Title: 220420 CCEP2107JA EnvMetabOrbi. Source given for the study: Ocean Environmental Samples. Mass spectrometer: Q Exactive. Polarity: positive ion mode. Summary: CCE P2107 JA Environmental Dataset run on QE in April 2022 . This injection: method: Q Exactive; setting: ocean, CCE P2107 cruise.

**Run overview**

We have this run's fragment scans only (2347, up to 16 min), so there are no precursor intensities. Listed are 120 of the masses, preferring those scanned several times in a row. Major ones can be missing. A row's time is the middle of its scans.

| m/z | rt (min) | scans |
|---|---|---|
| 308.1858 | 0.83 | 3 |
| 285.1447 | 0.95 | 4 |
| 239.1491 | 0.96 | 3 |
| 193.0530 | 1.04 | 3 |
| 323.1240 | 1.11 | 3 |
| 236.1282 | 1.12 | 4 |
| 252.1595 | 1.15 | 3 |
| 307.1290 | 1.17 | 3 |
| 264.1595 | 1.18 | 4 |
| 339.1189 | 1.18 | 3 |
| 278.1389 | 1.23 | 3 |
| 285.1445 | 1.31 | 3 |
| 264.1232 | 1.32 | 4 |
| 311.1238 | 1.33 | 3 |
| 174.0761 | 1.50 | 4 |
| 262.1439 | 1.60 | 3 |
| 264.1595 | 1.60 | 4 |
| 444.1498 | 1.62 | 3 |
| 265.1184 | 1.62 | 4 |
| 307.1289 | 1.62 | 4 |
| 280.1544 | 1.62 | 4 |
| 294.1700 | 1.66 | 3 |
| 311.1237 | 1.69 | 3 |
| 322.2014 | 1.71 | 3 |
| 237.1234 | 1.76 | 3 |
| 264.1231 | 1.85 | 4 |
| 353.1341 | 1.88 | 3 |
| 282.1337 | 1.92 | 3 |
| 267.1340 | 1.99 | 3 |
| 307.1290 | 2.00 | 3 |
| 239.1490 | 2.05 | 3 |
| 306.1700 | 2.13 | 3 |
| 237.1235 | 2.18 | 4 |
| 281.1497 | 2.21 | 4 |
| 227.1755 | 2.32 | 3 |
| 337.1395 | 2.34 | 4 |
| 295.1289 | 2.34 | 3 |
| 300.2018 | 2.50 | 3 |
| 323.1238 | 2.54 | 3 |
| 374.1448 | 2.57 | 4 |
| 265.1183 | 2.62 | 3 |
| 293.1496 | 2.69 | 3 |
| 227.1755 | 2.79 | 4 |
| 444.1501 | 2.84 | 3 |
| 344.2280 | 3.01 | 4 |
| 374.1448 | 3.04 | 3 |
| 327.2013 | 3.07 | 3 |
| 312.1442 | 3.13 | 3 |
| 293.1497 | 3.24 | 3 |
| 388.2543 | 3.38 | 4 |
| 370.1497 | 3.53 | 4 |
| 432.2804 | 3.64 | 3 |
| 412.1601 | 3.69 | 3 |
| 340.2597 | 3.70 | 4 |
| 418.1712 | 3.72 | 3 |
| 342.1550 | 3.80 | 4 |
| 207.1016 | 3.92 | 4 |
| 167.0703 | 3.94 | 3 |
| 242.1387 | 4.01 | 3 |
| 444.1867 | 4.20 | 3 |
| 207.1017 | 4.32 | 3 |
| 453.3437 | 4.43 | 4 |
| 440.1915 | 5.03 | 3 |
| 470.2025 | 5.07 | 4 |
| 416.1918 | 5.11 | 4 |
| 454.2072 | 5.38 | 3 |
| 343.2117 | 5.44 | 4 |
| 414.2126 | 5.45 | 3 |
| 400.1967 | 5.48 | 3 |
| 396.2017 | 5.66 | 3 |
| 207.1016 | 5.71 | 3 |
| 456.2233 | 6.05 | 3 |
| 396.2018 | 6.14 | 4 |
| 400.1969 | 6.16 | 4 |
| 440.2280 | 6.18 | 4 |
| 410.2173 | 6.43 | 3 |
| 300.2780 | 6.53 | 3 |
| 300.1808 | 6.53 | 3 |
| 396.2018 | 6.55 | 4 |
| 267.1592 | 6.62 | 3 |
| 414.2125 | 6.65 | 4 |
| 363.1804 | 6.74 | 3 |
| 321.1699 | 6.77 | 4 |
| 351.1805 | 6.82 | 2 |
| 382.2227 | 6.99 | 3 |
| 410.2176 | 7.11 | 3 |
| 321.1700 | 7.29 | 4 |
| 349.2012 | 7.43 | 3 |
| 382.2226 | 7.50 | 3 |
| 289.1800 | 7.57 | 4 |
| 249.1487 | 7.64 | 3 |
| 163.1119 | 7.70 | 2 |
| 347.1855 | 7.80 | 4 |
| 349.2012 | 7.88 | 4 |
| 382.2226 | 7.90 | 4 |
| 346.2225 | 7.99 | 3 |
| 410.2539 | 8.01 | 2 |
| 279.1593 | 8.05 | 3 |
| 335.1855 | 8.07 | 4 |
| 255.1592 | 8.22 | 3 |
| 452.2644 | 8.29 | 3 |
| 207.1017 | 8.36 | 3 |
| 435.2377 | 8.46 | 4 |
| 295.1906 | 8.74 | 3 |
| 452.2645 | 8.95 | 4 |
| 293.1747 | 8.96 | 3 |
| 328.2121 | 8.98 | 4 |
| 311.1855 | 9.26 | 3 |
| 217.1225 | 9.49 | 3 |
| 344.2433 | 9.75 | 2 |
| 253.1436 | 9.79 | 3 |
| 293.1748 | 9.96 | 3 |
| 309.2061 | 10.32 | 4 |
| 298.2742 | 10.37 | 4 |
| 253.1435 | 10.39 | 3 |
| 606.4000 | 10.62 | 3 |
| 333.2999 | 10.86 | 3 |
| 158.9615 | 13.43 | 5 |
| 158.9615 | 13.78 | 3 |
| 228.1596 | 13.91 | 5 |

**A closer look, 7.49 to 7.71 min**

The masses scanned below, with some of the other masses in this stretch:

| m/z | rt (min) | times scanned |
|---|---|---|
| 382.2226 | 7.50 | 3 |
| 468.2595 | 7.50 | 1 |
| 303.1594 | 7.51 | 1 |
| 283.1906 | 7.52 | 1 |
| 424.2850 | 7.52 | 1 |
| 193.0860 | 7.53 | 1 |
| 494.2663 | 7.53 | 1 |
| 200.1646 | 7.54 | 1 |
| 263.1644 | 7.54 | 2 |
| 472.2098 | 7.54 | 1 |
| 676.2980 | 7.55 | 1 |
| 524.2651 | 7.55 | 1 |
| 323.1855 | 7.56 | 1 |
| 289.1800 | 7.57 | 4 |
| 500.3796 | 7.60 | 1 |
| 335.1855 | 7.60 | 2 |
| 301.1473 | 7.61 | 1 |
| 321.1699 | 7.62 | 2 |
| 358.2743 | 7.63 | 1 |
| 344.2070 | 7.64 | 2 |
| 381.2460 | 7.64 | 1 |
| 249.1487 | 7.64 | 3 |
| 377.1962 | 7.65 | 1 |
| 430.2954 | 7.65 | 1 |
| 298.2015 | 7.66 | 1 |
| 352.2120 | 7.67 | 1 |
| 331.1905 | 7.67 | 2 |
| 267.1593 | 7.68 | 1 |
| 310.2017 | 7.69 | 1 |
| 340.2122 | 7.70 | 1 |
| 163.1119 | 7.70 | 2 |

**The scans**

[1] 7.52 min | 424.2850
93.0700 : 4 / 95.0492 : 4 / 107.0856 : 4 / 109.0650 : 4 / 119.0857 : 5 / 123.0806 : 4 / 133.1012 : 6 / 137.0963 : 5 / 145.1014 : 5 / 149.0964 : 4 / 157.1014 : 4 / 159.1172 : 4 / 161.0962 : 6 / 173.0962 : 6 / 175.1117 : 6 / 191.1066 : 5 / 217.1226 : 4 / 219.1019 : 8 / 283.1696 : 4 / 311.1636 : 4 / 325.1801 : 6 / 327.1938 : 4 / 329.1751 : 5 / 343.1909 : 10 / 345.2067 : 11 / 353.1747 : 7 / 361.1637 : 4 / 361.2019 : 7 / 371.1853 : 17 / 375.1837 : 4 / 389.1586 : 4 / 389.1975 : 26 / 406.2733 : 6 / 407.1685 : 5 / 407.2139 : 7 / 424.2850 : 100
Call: Small ions: 159.1172 C12H15+, 157.1014 C12H13+, 149.0964 C10H13O+, 145.1014 C11H13+, 137.0963 C9H13O+, 133.1012 C10H13+, 123.0806 C8H11O+, 119.0857 C9H11+, 109.0650 C7H9O+, 107.0856 C8H11+, 95.0492 C6H7O+, 93.0700 C7H9+. No formula scored well. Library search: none.

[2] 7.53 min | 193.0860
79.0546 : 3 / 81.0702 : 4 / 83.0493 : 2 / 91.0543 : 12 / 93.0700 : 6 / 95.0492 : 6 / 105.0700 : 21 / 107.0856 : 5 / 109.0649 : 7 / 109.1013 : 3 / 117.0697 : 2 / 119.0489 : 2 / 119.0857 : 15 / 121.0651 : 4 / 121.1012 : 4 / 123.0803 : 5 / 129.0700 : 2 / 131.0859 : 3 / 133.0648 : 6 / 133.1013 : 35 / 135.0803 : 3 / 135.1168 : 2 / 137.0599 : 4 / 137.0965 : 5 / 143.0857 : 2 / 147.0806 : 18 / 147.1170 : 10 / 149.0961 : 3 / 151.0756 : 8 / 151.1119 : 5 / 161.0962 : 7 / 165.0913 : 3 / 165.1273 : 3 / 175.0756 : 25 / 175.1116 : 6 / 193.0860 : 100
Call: C11H13O3+; most likely C11H12O3 as [M+H]+. No structure assigned.
Assigned peaks:
- m/z 79.0546 C6H7+
- m/z 81.0702 C6H9+
- m/z 83.0493 C5H7O+
- m/z 91.0543 C7H7+
- m/z 93.0700 C7H9+
- m/z 95.0492 C6H7O+ (C5H6O2 lost)
- m/z 105.0700 C8H9+ (C3H4O3 lost)
- m/z 107.0856 C8H11+ (C3H2O3 lost)
- m/z 109.0649 C7H9O+ (C4H4O2 lost)
- m/z 109.1013 C8H13+ (C3O3 lost)
- m/z 117.0697 C9H9+ (C2H4O3 lost)
- m/z 119.0489 C8H7O+ (C3H6O2 lost)
- m/z 119.0857 C9H11+ (C2H2O3 lost)
- m/z 121.0651 C8H9O+ (C3H4O2 lost)
- m/z 121.1012 C9H13+ (C2O3 lost)
- m/z 123.0803 C8H11O+ (C3H2O2 lost)
- m/z 129.0700 C10H9+ (CH2O2 + H2O lost)
- m/z 131.0859 C10H11+ (CH2O3 lost)
- m/z 133.0648 C9H9O+ (C2H4O2 lost)
- m/z 135.0803 C9H11O+ (C2H2O2 lost)
- m/z 137.0599 C8H9O2+ (C3H4O lost)
- m/z 137.0965 C9H13O+ (C2O2 lost)
- m/z 147.0806 C10H11O+ (CH2O2 lost)
- m/z 149.0961 C10H13O+ (CO2 lost)
- m/z 151.0756 C9H11O2+ (C2H2O lost)
- m/z 165.0913 C10H13O2+ (CO lost)
- m/z 175.0756 C11H11O2+ (H2O lost)
- m/z 193.0860 C11H13O3+ precursor

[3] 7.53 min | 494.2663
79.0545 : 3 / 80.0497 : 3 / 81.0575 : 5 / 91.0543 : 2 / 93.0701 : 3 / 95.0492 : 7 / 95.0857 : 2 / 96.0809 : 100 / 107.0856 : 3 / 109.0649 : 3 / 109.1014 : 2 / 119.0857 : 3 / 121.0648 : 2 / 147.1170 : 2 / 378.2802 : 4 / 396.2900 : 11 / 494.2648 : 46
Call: Mass differences fit H3PO4 to 396.2900. Tentative formulas, best first: C26H41NO6P+, score 0.76. If right, neutral C26H40NO6P, [M+H]+. Assuming C26H41NO6P+: assigned product ions: 396.2900 C26H38NO2+, 96.0809 C6H10N+, 95.0492 C6H7O+. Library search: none.

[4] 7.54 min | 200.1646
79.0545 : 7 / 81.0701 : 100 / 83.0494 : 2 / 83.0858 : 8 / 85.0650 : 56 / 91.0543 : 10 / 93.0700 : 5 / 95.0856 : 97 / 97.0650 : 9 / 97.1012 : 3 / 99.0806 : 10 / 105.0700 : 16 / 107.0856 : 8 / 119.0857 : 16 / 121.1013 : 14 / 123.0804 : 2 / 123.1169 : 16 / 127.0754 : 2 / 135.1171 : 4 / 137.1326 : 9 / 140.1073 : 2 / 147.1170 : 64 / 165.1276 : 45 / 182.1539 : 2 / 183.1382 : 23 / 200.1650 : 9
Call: The ion is C11H22NO2+.
Assigned peaks:
- m/z 79.0545 C6H7+
- m/z 81.0701 C6H9+
- m/z 83.0858 C6H11+
- m/z 85.0650 C5H9O+
- m/z 91.0543 C7H7+
- m/z 93.0700 C7H9+
- m/z 95.0856 C7H11+
- m/z 97.0650 C6H9O+
- m/z 99.0806 C6H11O+
- m/z 105.0700 C8H9+
- m/z 107.0856 C8H11+
- m/z 119.0857 C9H11+
- m/z 121.1013 C9H13+
- m/z 123.1169 C9H15+ (C2H7NO2 lost)
- m/z 137.1326 C10H17+ (CH5NO2 lost)
- m/z 147.1170 C11H15+ (2 H2O + NH3 lost)
- m/z 165.1276 C11H17O+ (H2O + NH3 lost)
- m/z 183.1382 C11H19O2+ (NH3 lost)
- m/z 200.1650 C11H22NO2+ precursor

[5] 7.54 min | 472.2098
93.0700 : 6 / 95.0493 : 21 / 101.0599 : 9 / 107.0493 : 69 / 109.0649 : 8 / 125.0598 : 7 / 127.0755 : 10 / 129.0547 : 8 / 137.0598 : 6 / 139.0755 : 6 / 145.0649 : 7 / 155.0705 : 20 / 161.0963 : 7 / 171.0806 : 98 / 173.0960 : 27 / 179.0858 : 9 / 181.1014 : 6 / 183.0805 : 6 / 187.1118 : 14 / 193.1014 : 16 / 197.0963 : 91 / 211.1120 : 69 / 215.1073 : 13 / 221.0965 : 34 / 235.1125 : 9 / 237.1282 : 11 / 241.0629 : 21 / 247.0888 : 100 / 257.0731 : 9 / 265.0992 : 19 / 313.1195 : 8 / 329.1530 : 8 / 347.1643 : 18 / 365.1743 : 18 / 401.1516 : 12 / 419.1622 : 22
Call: Ion formula probably C23H35ClNO7+.
Assigned peaks:
- m/z 93.0700 C7H9+
- m/z 95.0493 C6H7O+
- m/z 101.0599 C5H9O2+
- m/z 107.0493 C7H7O+
- m/z 109.0649 C7H9O+
- m/z 125.0598 C7H9O2+
- m/z 127.0755 C7H11O2+
- m/z 129.0547 C6H9O3+
- m/z 137.0598 C8H9O2+
- m/z 139.0755 C8H11O2+
- m/z 145.0649 C10H9O+
- m/z 155.0705 C8H11O3+
- m/z 161.0963 C11H13O+
- m/z 171.0806 C12H11O+
- m/z 173.0960 C12H13O+
- m/z 179.0858 C14H11+
- m/z 181.1014 C14H13+
- m/z 183.0805 C13H11O+
- m/z 187.1118 C13H15O+
- m/z 193.1014 C15H13+
- m/z 197.0963 C14H13O+
- m/z 211.1120 C15H15O+
- m/z 215.1073 C14H15O2+
- m/z 221.0965 C16H13O+
- m/z 235.1125 C17H15O+
- m/z 237.1282 C17H17O+
- m/z 241.0629 C12H14ClO3+
- m/z 247.0888 C15H16ClO+
- m/z 257.0731 C16H14ClO+
- m/z 265.0992 C15H18ClO2+
- m/z 313.1195 C16H22ClO4+
- m/z 347.1643 C20H26ClNO2+•
- m/z 401.1516 C23H26ClO4+
- m/z 419.1622 C23H28ClO5+ (2 H2O + NH3 lost)

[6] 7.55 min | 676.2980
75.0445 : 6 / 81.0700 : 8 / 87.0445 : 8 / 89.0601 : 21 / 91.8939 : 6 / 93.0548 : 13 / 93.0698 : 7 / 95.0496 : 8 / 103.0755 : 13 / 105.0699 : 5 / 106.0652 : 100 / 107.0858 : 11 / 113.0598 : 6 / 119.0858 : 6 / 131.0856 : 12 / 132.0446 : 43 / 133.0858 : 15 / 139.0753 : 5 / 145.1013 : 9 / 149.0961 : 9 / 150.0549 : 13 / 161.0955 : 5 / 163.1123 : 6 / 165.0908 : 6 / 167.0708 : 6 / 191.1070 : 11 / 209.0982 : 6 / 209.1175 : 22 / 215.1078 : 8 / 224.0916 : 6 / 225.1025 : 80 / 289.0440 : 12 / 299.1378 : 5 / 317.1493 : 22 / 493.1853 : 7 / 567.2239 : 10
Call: C35H42N5O9+; most likely C35H38N4O9 as [M+NH4]+. No structure assigned. This scan alone may not settle the call.
Possible structures for C35H38N4O9 [M+NH4]+ (probability):
- O=C(Nc1ccc(Cc2ccc(NC(=O)OCC(O)CO)cc2)cc1)Nc1ccc(Cc2ccc(NC(=O)OCC(O)CO)cc2)cc1 (in silico), p=0.16
- something else, p=0.84
Assigned peaks:
- m/z 75.0445 C3H7O2+
- m/z 81.0700 C6H9+
- m/z 87.0445 C4H7O2+
- m/z 93.0548 C3H9O3+
- m/z 93.0698 C7H9+
- m/z 95.0496 C6H7O+
- m/z 103.0755 C5H11O2+
- m/z 105.0699 C8H9+
- m/z 106.0652 C7H8N+
- m/z 107.0858 C8H11+
- m/z 113.0598 C6H9O2+
- m/z 119.0858 C9H11+
- m/z 131.0856 C10H11+
- m/z 132.0446 C8H6NO+
- m/z 139.0753 C8H11O2+
- m/z 145.1013 C11H13+
- m/z 149.0961 C10H13O+
- m/z 150.0549 C8H8NO2+
- m/z 161.0955 C11H13O+
- m/z 163.1123 C11H15O+
- m/z 165.0908 C10H13O2+
- m/z 167.0708 C9H11O3+
- m/z 191.1070 C12H15O2+
- m/z 209.1175 C12H17O3+
- m/z 215.1078 C14H15O2+
- m/z 224.0916 C11H14NO4+
- m/z 225.1025 C14H13N2O+
- m/z 317.1493 C17H21N2O4+
- m/z 493.1853 C28H29O8+
- m/z 567.2239 C32H31N4O6+

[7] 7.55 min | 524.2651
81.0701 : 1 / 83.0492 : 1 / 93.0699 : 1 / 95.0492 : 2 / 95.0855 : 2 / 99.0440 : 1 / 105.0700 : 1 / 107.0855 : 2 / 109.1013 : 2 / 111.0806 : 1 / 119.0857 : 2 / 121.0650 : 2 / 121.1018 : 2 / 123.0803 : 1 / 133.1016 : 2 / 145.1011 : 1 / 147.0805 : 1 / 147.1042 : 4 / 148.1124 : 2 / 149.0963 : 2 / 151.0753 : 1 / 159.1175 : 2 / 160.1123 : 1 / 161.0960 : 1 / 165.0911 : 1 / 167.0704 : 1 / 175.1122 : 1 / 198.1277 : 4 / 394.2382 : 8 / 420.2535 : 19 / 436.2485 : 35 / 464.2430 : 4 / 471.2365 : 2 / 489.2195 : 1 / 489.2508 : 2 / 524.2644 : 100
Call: Mass differences fit C2H4O2 to 464.2430. Tentative formulas, best first: C30H38NO7+, score 0.77. If right, neutral C30H37NO7, [M+H]+. Assuming C30H38NO7+: assigned product ions: 464.2430 C28H34NO5+, 436.2485 C27H34NO4+, 420.2535 C27H34NO3+, 394.2382 C25H32NO3+, 198.1277 C14H16N+, 160.1123 C11H14N+, 159.1175 C12H15+, 149.0963 C10H13O+, 148.1124 C10H14N+, 133.1016 C10H13+, 121.1018 C9H13+, 121.0650 C8H9O+, 119.0857 C9H11+, 109.1013 C8H13+, 107.0855 C8H11+, 95.0855 C7H11+, 95.0492 C6H7O+. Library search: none.

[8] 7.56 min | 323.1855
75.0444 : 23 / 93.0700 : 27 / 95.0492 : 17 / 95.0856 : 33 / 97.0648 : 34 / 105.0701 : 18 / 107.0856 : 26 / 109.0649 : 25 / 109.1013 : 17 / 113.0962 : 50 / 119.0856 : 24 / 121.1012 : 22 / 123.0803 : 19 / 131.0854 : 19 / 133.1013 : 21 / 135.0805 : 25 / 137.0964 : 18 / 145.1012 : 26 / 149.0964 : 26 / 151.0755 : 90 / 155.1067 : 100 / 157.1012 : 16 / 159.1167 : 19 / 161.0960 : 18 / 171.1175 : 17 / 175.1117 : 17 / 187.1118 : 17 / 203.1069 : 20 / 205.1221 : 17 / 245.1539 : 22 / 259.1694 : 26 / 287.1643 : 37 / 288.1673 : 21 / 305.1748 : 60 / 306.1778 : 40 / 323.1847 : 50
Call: The ion is C18H27O5+.
Assigned peaks:
- m/z 75.0444 C3H7O2+
- m/z 93.0700 C7H9+
- m/z 95.0492 C6H7O+
- m/z 95.0856 C7H11+
- m/z 97.0648 C6H9O+
- m/z 105.0701 C8H9+
- m/z 107.0856 C8H11+
- m/z 109.0649 C7H9O+
- m/z 109.1013 C8H13+
- m/z 113.0962 C7H13O+
- m/z 119.0856 C9H11+
- m/z 121.1012 C9H13+
- m/z 123.0803 C8H11O+
- m/z 131.0854 C10H11+
- m/z 133.1013 C10H13+
- m/z 135.0805 C9H11O+
- m/z 137.0964 C9H13O+
- m/z 145.1012 C11H13+
- m/z 149.0964 C10H13O+
- m/z 151.0755 C9H11O2+
- m/z 155.1067 C9H15O2+
- m/z 157.1012 C12H13+
- m/z 159.1167 C12H15+
- m/z 161.0960 C11H13O+
- m/z 171.1175 C13H15+
- m/z 175.1117 C12H15O+
- m/z 187.1118 C13H15O+
- m/z 203.1069 C13H15O2+
- m/z 205.1221 C13H17O2+
- m/z 245.1539 C16H21O2+ (C2H6O3 lost)
- m/z 259.1694 C17H23O2+ (CH2O2 + H2O lost)
- m/z 287.1643 C18H23O3+ (2 H2O lost)
- m/z 305.1748 C18H25O4+ (H2O lost)
- m/z 323.1847 C18H27O5+ precursor

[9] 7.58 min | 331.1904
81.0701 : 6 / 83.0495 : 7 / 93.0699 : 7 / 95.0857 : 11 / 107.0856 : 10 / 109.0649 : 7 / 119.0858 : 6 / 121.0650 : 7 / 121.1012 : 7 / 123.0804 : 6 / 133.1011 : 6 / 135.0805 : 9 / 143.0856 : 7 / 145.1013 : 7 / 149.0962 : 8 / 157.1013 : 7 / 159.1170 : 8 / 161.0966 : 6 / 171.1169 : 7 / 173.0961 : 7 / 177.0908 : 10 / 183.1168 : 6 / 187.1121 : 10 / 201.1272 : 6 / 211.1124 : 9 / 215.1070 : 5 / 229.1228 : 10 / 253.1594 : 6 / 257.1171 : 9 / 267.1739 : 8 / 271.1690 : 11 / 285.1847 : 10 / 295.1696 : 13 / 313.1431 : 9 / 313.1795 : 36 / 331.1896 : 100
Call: The ion is C20H27O4+.
Assigned peaks:
- m/z 81.0701 C6H9+
- m/z 83.0495 C5H7O+
- m/z 93.0699 C7H9+
- m/z 95.0857 C7H11+
- m/z 107.0856 C8H11+
- m/z 109.0649 C7H9O+
- m/z 119.0858 C9H11+
- m/z 121.0650 C8H9O+
- m/z 121.1012 C9H13+
- m/z 123.0804 C8H11O+
- m/z 133.1011 C10H13+
- m/z 135.0805 C9H11O+
- m/z 143.0856 C11H11+
- m/z 145.1013 C11H13+
- m/z 149.0962 C10H13O+
- m/z 157.1013 C12H13+
- m/z 159.1170 C12H15+
- m/z 161.0966 C11H13O+
- m/z 171.1169 C13H15+
- m/z 173.0961 C12H13O+
- m/z 177.0908 C11H13O2+
- m/z 183.1168 C14H15+
- m/z 187.1121 C13H15O+
- m/z 201.1272 C14H17O+
- m/z 211.1124 C15H15O+
- m/z 215.1070 C14H15O2+
- m/z 229.1228 C15H17O2+
- m/z 253.1594 C18H21O+ (C2H6O3 lost)
- m/z 257.1171 C16H17O3+ (C4H10O lost)
- m/z 267.1739 C19H23O+ (CH2O2 + H2O lost)
- m/z 271.1690 C18H23O2+ (C2H4O2 lost)
- m/z 285.1847 C19H25O2+ (CH2O2 lost)
- m/z 295.1696 C20H23O2+ (2 H2O lost)
- m/z 313.1795 C20H25O3+ (H2O lost)
- m/z 331.1896 C20H27O4+ precursor

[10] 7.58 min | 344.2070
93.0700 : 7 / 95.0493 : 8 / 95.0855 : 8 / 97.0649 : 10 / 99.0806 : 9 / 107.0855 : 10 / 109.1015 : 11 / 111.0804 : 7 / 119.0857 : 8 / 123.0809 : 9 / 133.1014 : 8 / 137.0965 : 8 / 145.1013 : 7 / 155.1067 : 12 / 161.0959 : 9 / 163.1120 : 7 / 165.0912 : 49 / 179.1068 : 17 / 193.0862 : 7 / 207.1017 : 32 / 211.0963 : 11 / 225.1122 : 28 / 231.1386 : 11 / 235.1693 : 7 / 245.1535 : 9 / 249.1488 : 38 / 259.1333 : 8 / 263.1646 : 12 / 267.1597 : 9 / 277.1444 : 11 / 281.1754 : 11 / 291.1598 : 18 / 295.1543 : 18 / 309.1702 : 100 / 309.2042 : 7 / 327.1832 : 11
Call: C17H30NO6+; most likely C17H26O6 as [M+NH4]+. No structure assigned.
Assigned peaks:
- m/z 93.0700 C7H9+
- m/z 95.0493 C6H7O+
- m/z 95.0855 C7H11+
- m/z 97.0649 C6H9O+
- m/z 99.0806 C6H11O+
- m/z 107.0855 C8H11+
- m/z 109.1015 C8H13+
- m/z 111.0804 C7H11O+
- m/z 119.0857 C9H11+
- m/z 123.0809 C8H11O+
- m/z 133.1014 C10H13+
- m/z 137.0965 C9H13O+
- m/z 145.1013 C11H13+
- m/z 155.1067 C9H15O2+
- m/z 161.0959 C11H13O+
- m/z 163.1120 C11H15O+
- m/z 165.0912 C10H13O2+
- m/z 179.1068 C11H15O2+
- m/z 211.0963 C11H15O4+
- m/z 225.1122 C12H17O4+
- m/z 231.1386 C15H19O2+
- m/z 235.1693 C15H23O2+
- m/z 245.1535 C16H21O2+
- m/z 249.1488 C15H21O3+
- m/z 259.1333 C16H19O3+
- m/z 263.1646 C16H23O3+
- m/z 267.1597 C15H23O4+ (C2H7NO2 lost)
- m/z 277.1444 C16H21O4+
- m/z 281.1754 C16H25O4+ (CH5NO2 lost)
- m/z 291.1598 C17H23O4+ (2 H2O + NH3 lost)
- m/z 295.1543 C16H23O5+
- m/z 309.1702 C17H25O5+ (H2O + NH3 lost)

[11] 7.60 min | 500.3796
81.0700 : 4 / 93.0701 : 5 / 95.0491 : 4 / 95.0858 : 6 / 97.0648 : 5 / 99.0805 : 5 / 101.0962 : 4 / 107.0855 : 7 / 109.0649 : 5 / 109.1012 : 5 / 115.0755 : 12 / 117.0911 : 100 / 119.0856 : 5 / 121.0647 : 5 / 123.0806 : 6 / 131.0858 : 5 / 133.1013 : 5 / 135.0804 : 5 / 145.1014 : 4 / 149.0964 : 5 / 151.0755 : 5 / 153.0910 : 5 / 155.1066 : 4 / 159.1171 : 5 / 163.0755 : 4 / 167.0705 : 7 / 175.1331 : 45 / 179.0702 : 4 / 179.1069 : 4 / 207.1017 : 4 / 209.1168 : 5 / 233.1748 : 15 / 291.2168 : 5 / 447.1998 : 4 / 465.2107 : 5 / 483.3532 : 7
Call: [M+NH4]+ of C24H50O9, probably PPG (8), CC(O)COC(C)COC(C)COC(C)COC(C)COC(C)COC(C)COC(C)CO.
Possible structures for C24H50O9 [M+NH4]+ (probability):
- PPG (8), CC(O)COC(C)COC(C)COC(C)COC(C)COC(C)COC(C)COC(C)CO, p=0.70
- OCCCOCCCOCCCOCCCOCCCOCCCOCCCOCCCO, p=0.05
- CC(O)COC(C)COC(C)COC(C)COCC(C)OCC(C)OCC(C)OCC(C)O, p=0.04
- something else, p=0.21
Assigned peaks:
- m/z 81.0700 C6H9+
- m/z 93.0701 C7H9+
- m/z 95.0491 C6H7O+
- m/z 95.0858 C7H11+
- m/z 97.0648 C6H9O+
- m/z 99.0805 C6H11O+
- m/z 107.0855 C8H11+
- m/z 109.0649 C7H9O+
- m/z 109.1012 C8H13+
- m/z 115.0755 C6H11O2+
- m/z 117.0911 C6H13O2+
- m/z 119.0856 C9H11+
- m/z 121.0647 C8H9O+
- m/z 123.0806 C8H11O+
- m/z 131.0858 C10H11+
- m/z 133.1013 C10H13+
- m/z 135.0804 C9H11O+
- m/z 145.1014 C11H13+
- m/z 149.0964 C10H13O+
- m/z 151.0755 C9H11O2+
- m/z 153.0910 C9H13O2+
- m/z 159.1171 C12H15+
- m/z 163.0755 C10H11O2+
- m/z 167.0705 C9H11O3+
- m/z 175.1331 C9H19O3+
- m/z 209.1168 C12H17O3+
- m/z 233.1748 C12H25O4+
- m/z 483.3532 C24H51O9+ (NH3 lost)

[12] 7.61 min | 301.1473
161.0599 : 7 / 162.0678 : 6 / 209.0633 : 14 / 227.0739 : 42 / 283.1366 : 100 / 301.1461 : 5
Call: Mass differences fit H2O to 283.1366. Tentative formulas, best first: C15H25O4S+, score 0.76. If right, neutral C15H24O4S, [M+H]+. Assuming C15H25O4S+: assigned product ions: 283.1366 C15H23O3S+, 227.0739 C11H15O3S+, 161.0599 C10H9O2+. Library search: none.

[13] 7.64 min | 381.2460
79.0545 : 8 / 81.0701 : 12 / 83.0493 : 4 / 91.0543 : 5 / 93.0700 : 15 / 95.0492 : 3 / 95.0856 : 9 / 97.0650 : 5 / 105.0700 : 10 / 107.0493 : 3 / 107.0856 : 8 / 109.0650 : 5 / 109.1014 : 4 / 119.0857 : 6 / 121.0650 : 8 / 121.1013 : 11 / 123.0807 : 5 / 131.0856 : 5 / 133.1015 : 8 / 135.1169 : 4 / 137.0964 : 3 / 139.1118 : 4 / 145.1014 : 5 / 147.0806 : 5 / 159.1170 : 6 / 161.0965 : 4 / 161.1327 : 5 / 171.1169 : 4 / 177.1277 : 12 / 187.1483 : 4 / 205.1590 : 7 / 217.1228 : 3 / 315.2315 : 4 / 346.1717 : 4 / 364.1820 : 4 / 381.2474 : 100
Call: Tentative formulas, best first: C22H37O3S+, score 0.56. Assuming C22H37O3S+: peaks explained: 315.2315 C21H31O2+, 217.1228 C14H17O2+, 205.1590 C14H21O+, 187.1483 C14H19+, 177.1277 C12H17O+, 171.1169 C13H15+, 161.1327 C12H17+, 161.0965 C11H13O+, 159.1170 C12H15+, 147.0806 C10H11O+, 145.1014 C11H13+, 139.1118 C9H15O+, 137.0964 C9H13O+, 135.1169 C10H15+, 133.1015 C10H13+, 131.0856 C10H11+, 123.0807 C8H11O+, 121.1013 C9H13+, 121.0650 C8H9O+, 119.0857 C9H11+, 109.1014 C8H13+, 109.0650 C7H9O+, 107.0856 C8H11+, 107.0493 C7H7O+, 105.0700 C8H9+, 97.0650 C6H9O+, 95.0856 C7H11+, 95.0492 C6H7O+, 93.0700 C7H9+, 91.0543 C7H7+, 83.0493 C5H7O+, 81.0701 C6H9+, 79.0545 C6H7+. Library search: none.

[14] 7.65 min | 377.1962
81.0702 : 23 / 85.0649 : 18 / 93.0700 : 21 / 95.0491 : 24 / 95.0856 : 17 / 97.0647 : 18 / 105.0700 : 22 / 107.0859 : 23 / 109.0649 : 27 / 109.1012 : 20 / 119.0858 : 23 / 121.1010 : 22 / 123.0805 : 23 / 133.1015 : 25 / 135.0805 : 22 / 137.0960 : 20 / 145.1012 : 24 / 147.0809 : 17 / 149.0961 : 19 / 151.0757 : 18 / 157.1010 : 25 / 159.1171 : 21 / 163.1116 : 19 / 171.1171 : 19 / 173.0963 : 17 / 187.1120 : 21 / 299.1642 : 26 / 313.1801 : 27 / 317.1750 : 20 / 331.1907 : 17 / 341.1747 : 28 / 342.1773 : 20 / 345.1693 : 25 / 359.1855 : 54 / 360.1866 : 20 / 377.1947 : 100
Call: C21H29O6+; most likely C21H28O6 as [M+H]+. No structure assigned.
Assigned peaks:
- m/z 81.0702 C6H9+
- m/z 85.0649 C5H9O+
- m/z 93.0700 C7H9+
- m/z 95.0491 C6H7O+
- m/z 95.0856 C7H11+
- m/z 97.0647 C6H9O+
- m/z 105.0700 C8H9+
- m/z 107.0859 C8H11+
- m/z 109.0649 C7H9O+
- m/z 109.1012 C8H13+
- m/z 119.0858 C9H11+
- m/z 121.1010 C9H13+
- m/z 123.0805 C8H11O+
- m/z 133.1015 C10H13+
- m/z 135.0805 C9H11O+
- m/z 137.0960 C9H13O+
- m/z 145.1012 C11H13+
- m/z 147.0809 C10H11O+
- m/z 149.0961 C10H13O+
- m/z 151.0757 C9H11O2+
- m/z 157.1010 C12H13+
- m/z 159.1171 C12H15+
- m/z 163.1116 C11H15O+
- m/z 171.1171 C13H15+
- m/z 173.0963 C12H13O+
- m/z 187.1120 C13H15O+
- m/z 299.1642 C19H23O3+ (C2H6O3 lost)
- m/z 313.1801 C20H25O3+ (CH2O2 + H2O lost)
- m/z 317.1750 C19H25O4+ (C2H4O2 lost)
- m/z 331.1907 C20H27O4+ (CH2O2 lost)
- m/z 341.1747 C21H25O4+ (2 H2O lost)
- m/z 345.1693 C20H25O5+ (CH4O lost)
- m/z 359.1855 C21H27O5+ (H2O lost)
- m/z 377.1947 C21H29O6+ precursor

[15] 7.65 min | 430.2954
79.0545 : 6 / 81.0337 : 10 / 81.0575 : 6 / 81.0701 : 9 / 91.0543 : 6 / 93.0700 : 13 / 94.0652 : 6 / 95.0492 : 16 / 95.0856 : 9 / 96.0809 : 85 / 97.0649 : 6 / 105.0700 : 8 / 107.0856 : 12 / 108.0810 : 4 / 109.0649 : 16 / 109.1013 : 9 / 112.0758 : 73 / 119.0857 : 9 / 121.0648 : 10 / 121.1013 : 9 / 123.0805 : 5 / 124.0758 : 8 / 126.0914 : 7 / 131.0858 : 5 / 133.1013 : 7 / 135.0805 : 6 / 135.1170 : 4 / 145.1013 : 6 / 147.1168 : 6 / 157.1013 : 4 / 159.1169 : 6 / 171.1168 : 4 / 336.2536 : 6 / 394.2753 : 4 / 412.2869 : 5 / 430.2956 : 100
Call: The ion is C26H40NO4+.
Assigned peaks:
- m/z 79.0545 C6H7+
- m/z 81.0337 C5H5O+
- m/z 81.0701 C6H9+
- m/z 91.0543 C7H7+
- m/z 93.0700 C7H9+
- m/z 94.0652 C6H8N+
- m/z 95.0492 C6H7O+
- m/z 95.0856 C7H11+
- m/z 96.0809 C6H10N+
- m/z 97.0649 C6H9O+
- m/z 105.0700 C8H9+
- m/z 107.0856 C8H11+
- m/z 108.0810 C7H10N+
- m/z 109.0649 C7H9O+
- m/z 109.1013 C8H13+
- m/z 112.0758 C6H10NO+
- m/z 119.0857 C9H11+
- m/z 121.0648 C8H9O+
- m/z 121.1013 C9H13+
- m/z 123.0805 C8H11O+
- m/z 124.0758 C7H10NO+
- m/z 126.0914 C7H12NO+
- m/z 131.0858 C10H11+
- m/z 133.1013 C10H13+
- m/z 135.0805 C9H11O+
- m/z 135.1170 C10H15+
- m/z 145.1013 C11H13+
- m/z 147.1168 C11H15+
- m/z 157.1013 C12H13+
- m/z 159.1169 C12H15+
- m/z 171.1168 C13H15+
- m/z 336.2536 C20H34NO3+ (C6H6O lost)
- m/z 394.2753 C26H36NO2+ (2 H2O lost)
- m/z 430.2956 C26H40NO4+ precursor

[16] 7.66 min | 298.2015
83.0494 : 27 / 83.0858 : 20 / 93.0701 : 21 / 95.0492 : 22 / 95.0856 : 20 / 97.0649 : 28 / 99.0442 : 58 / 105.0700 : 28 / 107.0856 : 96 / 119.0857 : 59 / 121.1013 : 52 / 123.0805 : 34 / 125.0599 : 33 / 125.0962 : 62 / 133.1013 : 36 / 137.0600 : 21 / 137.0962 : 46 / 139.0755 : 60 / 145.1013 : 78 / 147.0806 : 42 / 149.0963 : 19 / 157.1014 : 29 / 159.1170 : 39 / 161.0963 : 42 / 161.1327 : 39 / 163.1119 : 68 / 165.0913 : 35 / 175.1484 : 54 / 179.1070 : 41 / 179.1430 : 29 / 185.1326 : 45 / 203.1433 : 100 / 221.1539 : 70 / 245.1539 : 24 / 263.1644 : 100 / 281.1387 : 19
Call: The ion is C16H28NO4+.
Assigned peaks:
- m/z 83.0494 C5H7O+
- m/z 83.0858 C6H11+
- m/z 93.0701 C7H9+
- m/z 95.0492 C6H7O+
- m/z 95.0856 C7H11+
- m/z 97.0649 C6H9O+
- m/z 99.0442 C5H7O2+
- m/z 105.0700 C8H9+
- m/z 107.0856 C8H11+
- m/z 119.0857 C9H11+
- m/z 121.1013 C9H13+
- m/z 123.0805 C8H11O+
- m/z 125.0599 C7H9O2+
- m/z 125.0962 C8H13O+
- m/z 133.1013 C10H13+
- m/z 137.0600 C8H9O2+
- m/z 137.0962 C9H13O+
- m/z 139.0755 C8H11O2+
- m/z 145.1013 C11H13+
- m/z 147.0806 C10H11O+
- m/z 149.0963 C10H13O+
- m/z 157.1014 C12H13+
- m/z 159.1170 C12H15+
- m/z 161.0963 C11H13O+
- m/z 161.1327 C12H17+
- m/z 163.1119 C11H15O+
- m/z 165.0913 C10H13O2+
- m/z 175.1484 C13H19+
- m/z 179.1070 C11H15O2+
- m/z 179.1430 C12H19O+
- m/z 185.1326 C14H17+
- m/z 203.1433 C14H19O+
- m/z 221.1539 C14H21O2+ (C2H7NO2 lost)
- m/z 245.1539 C16H21O2+ (2 H2O + NH3 lost)
- m/z 263.1644 C16H23O3+ (H2O + NH3 lost)

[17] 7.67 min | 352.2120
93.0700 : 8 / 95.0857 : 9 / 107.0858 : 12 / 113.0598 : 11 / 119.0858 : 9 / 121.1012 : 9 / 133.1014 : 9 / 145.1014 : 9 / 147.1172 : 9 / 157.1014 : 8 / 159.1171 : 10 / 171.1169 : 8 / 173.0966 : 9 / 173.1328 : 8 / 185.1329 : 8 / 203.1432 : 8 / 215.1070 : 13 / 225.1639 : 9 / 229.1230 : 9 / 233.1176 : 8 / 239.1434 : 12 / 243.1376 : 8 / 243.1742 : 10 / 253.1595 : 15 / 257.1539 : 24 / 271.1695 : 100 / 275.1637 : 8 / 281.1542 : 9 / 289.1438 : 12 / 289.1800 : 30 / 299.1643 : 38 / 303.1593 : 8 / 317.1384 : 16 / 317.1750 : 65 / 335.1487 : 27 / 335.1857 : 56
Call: C19H30NO5+; most likely C19H26O5 as [M+NH4]+. No structure assigned.
Assigned peaks:
- m/z 93.0700 C7H9+
- m/z 95.0857 C7H11+
- m/z 107.0858 C8H11+
- m/z 113.0598 C6H9O2+
- m/z 119.0858 C9H11+
- m/z 121.1012 C9H13+
- m/z 133.1014 C10H13+
- m/z 145.1014 C11H13+
- m/z 147.1172 C11H15+
- m/z 157.1014 C12H13+
- m/z 159.1171 C12H15+
- m/z 171.1169 C13H15+
- m/z 173.0966 C12H13O+
- m/z 173.1328 C13H17+
- m/z 185.1329 C14H17+
- m/z 203.1432 C14H19O+
- m/z 225.1639 C17H21+
- m/z 233.1176 C14H17O3+
- m/z 239.1434 C17H19O+
- m/z 243.1376 C16H19O2+
- m/z 243.1742 C17H23O+
- m/z 253.1595 C18H21O+
- m/z 257.1539 C17H21O2+
- m/z 271.1695 C18H23O2+
- m/z 275.1637 C17H23O3+ (C2H7NO2 lost)
- m/z 281.1542 C19H21O2+
- m/z 289.1438 C17H21O4+
- m/z 289.1800 C18H25O3+ (CH5NO2 lost)
- m/z 299.1643 C19H23O3+ (2 H2O + NH3 lost)
- m/z 303.1593 C18H23O4+
- m/z 317.1750 C19H25O4+ (H2O + NH3 lost)
- m/z 335.1857 C19H27O5+ (NH3 lost)

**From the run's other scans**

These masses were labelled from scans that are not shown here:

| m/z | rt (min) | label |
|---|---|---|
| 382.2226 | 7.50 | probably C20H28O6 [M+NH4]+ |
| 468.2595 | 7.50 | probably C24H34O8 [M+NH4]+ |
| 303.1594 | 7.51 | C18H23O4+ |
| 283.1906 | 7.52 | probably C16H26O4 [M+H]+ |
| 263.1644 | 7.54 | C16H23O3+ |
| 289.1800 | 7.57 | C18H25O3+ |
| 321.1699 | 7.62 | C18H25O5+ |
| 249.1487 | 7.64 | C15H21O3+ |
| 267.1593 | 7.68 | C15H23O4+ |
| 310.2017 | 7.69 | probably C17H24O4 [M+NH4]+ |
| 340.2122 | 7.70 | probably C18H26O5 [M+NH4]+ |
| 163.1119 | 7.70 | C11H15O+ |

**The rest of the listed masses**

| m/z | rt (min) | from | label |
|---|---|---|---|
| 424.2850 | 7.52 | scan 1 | unassigned |
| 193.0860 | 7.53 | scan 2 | probably C11H12O3 [M+H]+ |
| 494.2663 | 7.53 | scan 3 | unassigned |
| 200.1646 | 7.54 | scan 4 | C11H22NO2+ |
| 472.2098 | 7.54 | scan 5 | tentatively C23H35ClNO7+ |
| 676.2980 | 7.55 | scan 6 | probably C35H38N4O9 [M+NH4]+ |
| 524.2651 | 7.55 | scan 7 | unassigned |
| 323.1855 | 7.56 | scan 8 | C18H27O5+ |
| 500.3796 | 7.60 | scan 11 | likely PPG (8), C24H50O9 [M+NH4]+, usually a lab contaminant |
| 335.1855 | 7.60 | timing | probably [M+H]+ of the molecule that gives 352.2120 (C19H26O5) |
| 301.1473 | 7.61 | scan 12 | unassigned |
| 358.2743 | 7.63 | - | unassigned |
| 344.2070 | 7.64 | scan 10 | probably C17H26O6 [M+NH4]+ |
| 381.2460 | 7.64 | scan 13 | unassigned |
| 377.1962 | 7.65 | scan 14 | probably C21H28O6 [M+H]+ |
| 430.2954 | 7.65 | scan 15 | C26H40NO4+ |
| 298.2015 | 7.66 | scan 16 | C16H28NO4+ |
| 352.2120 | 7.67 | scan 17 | probably C19H26O5 [M+NH4]+ |
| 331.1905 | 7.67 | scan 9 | C20H27O4+ |

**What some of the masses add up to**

- At 7.67 min, 2 masses probably come from one molecule, C19H26O5: 352.2120 [M+NH4]+ and 335.1855 [M+H]+.